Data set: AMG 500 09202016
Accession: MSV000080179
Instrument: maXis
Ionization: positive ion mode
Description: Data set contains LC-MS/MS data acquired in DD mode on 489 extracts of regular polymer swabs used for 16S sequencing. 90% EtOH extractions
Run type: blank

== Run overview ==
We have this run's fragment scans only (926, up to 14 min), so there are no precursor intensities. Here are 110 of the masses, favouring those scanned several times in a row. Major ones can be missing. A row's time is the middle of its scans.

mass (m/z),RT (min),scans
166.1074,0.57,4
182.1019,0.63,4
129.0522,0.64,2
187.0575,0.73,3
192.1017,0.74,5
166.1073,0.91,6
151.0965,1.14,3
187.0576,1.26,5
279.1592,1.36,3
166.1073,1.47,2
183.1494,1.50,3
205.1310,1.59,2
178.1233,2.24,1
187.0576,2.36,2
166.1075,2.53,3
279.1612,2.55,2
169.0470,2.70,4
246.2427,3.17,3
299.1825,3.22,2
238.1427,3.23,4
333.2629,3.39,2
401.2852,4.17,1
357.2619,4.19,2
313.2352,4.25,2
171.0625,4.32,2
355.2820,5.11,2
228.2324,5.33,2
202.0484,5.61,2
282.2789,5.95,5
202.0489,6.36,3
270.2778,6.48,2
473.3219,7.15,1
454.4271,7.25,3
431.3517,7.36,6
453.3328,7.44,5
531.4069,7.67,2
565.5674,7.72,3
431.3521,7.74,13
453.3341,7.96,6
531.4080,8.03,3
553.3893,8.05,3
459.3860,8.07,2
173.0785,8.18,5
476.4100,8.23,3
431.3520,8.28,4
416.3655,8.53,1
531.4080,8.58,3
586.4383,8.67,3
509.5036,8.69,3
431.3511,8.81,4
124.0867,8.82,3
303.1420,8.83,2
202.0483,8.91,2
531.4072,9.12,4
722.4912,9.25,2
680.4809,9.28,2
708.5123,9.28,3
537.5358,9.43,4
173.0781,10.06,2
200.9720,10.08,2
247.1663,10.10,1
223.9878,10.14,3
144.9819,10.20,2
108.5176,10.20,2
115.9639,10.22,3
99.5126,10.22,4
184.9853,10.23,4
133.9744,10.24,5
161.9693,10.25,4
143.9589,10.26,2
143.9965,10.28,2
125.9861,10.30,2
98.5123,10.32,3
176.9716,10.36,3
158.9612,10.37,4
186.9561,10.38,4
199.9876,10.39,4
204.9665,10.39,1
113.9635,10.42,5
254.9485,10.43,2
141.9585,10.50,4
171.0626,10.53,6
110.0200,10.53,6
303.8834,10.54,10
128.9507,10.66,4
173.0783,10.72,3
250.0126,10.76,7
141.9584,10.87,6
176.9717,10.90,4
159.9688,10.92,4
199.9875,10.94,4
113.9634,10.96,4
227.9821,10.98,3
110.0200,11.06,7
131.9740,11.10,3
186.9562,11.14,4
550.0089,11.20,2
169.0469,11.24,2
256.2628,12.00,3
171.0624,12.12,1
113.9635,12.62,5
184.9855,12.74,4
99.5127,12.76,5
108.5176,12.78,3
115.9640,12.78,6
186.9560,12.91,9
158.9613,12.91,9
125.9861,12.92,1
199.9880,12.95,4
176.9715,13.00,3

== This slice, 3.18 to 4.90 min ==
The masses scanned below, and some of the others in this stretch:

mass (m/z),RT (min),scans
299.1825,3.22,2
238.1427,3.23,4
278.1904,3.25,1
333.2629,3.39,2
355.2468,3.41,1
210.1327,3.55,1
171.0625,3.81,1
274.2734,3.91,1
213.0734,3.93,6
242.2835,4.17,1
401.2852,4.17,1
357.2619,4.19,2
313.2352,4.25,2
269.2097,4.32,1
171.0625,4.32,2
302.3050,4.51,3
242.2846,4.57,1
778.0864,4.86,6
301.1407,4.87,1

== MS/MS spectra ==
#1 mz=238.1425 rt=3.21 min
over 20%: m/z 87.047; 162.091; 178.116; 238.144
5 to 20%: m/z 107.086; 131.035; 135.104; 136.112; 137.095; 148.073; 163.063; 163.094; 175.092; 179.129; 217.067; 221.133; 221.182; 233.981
Composition C13H20NO3+; not identified further. A better scan would help confirm this.

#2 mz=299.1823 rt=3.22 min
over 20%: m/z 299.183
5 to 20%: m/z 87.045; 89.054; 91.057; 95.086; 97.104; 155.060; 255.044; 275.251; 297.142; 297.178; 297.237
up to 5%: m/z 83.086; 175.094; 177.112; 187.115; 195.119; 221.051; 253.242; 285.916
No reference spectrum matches. No confident formula.

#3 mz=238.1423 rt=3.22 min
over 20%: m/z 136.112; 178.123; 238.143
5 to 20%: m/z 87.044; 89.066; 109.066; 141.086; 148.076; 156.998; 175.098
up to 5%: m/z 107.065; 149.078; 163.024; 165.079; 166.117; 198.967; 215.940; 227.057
Ion C13H20NO3+, likely [M+H]+ of C13H19NO3; structure open. A better scan would help confirm this. Estimated probability 0.80.
Fragment ions:
  87.044 C4H7O2+
  136.112 C9H14N+
  148.076 C9H10NO+
  175.098 C11H13NO+•
  178.123 C11H16NO+
  238.143 C13H20NO3+ precursor

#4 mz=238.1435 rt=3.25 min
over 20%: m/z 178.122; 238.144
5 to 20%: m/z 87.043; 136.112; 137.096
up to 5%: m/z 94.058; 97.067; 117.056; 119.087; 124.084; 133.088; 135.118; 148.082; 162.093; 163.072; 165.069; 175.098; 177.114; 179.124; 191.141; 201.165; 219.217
Ion C13H20NO3+, likely [M+H]+ of C13H19NO3; structure open. Estimated probability 0.74.
Fragment ions:
  87.043 C4H7O2+
  136.112 C9H14N+
  137.096 C9H13O+
  178.122 C11H16NO+
  238.144 C13H20NO3+ precursor

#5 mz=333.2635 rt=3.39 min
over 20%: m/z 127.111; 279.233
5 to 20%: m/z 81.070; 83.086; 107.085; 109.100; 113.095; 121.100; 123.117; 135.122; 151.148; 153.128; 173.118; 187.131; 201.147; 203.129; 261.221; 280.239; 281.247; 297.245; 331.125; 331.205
Ion C18H37O5+, likely [M+H]+ of C18H36O5; structure open.

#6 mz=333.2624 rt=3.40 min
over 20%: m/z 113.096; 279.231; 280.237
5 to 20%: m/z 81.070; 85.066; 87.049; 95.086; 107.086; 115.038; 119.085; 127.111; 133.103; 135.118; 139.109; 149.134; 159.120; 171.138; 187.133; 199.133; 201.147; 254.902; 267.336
Ion formula probably C18H37O5+. A better scan would help confirm this. Estimated probability 0.90.
Fragment ions:
  81.070 C6H9+
  95.086 C7H11+
  107.086 C8H11+
  113.096 C7H13O+
  115.038 C5H7O3+
  119.085 C9H11+
  127.111 C8H15O+
  171.138 C10H19O2+
  187.133 C10H19O3+
  201.147 C11H21O3+
  279.231 C18H31O2+
Structure candidates for C18H36O5 [M+H]+, most likely first:
  Isophloionolic acid, O=C(O)CCCCCCCC(O)C(O)CCCCCCCCO (0.15)
  9,10,12-trihydroxyoctadecanoic acid, CCCCCCC(O)CC(O)C(O)CCCCCCCC(=O)O (0.08)
  9,10,13-trihydroxystearic acid, CCCCCC(O)CCC(O)C(O)CCCCCCCC(=O)O (0.04)
  not listed (0.73)

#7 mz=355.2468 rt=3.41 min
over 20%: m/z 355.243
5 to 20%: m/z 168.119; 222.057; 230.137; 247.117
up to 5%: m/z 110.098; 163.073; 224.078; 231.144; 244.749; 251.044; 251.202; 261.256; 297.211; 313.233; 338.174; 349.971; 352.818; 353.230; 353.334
Elutes with scan 5, and together they fit one molecule, C18H36O5, as [M+H]+ there and [M+Na]+ here. The ion is then C18H36NaO5+.

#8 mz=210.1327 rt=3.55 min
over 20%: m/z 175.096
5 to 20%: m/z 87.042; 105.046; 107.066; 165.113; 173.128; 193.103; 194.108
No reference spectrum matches. Tentative formulas, best first: C8H20NO5+, score 0.59. Assuming C8H20NO5+: assigned ions: 175.096 C8H15O4+, 165.113 C7H17O4+. Losses from the precursor: H2O + NH3 to 175.096.

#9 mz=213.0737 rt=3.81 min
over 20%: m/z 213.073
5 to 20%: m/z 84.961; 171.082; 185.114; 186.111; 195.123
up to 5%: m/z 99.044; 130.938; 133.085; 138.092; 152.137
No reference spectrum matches. No confident formula.

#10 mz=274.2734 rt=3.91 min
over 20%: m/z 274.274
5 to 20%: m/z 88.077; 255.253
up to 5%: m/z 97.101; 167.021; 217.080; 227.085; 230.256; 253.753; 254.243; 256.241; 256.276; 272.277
Composition C16H36NO2+; not identified further. A better scan would help confirm this.

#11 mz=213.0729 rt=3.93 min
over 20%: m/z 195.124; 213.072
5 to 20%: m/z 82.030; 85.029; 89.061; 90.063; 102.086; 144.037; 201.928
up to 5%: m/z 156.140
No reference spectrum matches. No confident formula.

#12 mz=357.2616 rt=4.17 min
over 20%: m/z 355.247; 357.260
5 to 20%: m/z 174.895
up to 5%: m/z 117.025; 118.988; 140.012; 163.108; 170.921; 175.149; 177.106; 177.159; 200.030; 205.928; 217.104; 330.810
Ion formula probably C18H38NaO5+. Another ion of the same compound would help confirm this.

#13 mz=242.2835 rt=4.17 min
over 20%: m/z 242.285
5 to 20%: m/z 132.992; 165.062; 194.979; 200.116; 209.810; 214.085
Ion formula probably C16H36N+.

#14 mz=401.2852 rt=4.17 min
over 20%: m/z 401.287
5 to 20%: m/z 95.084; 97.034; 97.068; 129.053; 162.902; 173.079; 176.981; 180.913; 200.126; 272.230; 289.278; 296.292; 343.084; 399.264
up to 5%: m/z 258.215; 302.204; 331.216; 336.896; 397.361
Ion formula probably C20H42NaO6+. Another ion of the same compound would help confirm this.

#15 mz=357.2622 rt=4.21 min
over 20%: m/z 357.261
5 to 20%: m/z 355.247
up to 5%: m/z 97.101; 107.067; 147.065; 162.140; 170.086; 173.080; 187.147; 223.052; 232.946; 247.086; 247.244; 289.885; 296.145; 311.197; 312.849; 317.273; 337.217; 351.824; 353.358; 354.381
Composition C18H38NaO5+; not identified further. Another ion of the same compound would help confirm this.

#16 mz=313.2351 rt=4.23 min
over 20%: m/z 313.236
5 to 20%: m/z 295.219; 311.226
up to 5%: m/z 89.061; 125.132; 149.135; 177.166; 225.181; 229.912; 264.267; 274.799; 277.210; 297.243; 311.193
Ion formula probably C18H33O4+. A better scan would help confirm this.

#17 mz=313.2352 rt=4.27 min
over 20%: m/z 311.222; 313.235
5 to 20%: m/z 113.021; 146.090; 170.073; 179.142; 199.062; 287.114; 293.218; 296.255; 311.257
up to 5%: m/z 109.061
Ion formula probably C18H33O4+. A better scan would help confirm this.

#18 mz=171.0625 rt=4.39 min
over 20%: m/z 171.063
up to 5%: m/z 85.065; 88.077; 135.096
Ion formula probably C6H12NaO4+.

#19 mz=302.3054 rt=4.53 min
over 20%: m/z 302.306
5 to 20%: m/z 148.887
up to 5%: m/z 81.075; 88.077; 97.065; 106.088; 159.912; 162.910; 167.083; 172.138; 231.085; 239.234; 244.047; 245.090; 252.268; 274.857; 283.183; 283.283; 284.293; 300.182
Composition C18H40NO2+; not identified further.

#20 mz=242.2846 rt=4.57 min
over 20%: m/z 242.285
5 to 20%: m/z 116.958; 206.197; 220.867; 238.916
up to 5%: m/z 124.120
Composition C16H36N+; not identified further.

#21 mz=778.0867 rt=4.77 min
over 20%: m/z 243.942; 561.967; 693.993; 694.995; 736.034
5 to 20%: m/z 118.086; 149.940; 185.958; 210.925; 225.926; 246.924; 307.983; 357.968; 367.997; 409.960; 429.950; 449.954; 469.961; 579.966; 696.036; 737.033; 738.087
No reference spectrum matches. No confident formula.

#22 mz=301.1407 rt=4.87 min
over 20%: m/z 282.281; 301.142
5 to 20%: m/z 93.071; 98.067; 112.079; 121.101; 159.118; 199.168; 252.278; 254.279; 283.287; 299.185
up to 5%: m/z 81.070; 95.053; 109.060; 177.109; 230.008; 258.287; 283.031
Ion formula probably C16H22NaO4+. A better scan would help confirm this.

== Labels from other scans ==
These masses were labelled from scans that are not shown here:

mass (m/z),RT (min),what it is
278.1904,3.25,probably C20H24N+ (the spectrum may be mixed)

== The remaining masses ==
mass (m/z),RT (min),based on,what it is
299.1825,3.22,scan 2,not assigned
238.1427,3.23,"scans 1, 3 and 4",probably C13H19NO3 [M+H]+
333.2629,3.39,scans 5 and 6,probably C18H36O5 [M+H]+
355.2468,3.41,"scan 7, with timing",probably [M+Na]+ of the molecule that gives 333.2629 (C18H36O5)
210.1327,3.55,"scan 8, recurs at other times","not assigned (perhaps background, or a peak's tail)"
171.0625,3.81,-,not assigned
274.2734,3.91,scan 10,probably C16H36NO2+
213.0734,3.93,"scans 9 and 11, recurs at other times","not assigned (perhaps background, or a peak's tail)"
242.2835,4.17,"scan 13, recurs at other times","tentatively C16H36N+ (perhaps background, or a peak's tail)"
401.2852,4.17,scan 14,tentatively C20H42NaO6+
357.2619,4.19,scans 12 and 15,tentatively C18H38NaO5+
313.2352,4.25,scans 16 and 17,tentatively C18H33O4+
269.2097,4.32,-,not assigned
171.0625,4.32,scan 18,tentatively C6H12NaO4+
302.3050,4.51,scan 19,probably C18H40NO2+
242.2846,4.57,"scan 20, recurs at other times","probably C16H36N+ (perhaps background, or a peak's tail)"
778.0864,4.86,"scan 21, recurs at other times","not assigned (perhaps background, or a peak's tail)"
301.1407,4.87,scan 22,tentatively C16H22NaO4+

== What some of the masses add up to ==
- At 3.39 min, 2 masses probably come from one molecule, C18H36O5: 333.2629 [M+H]+ and 355.2468 [M+Na]+.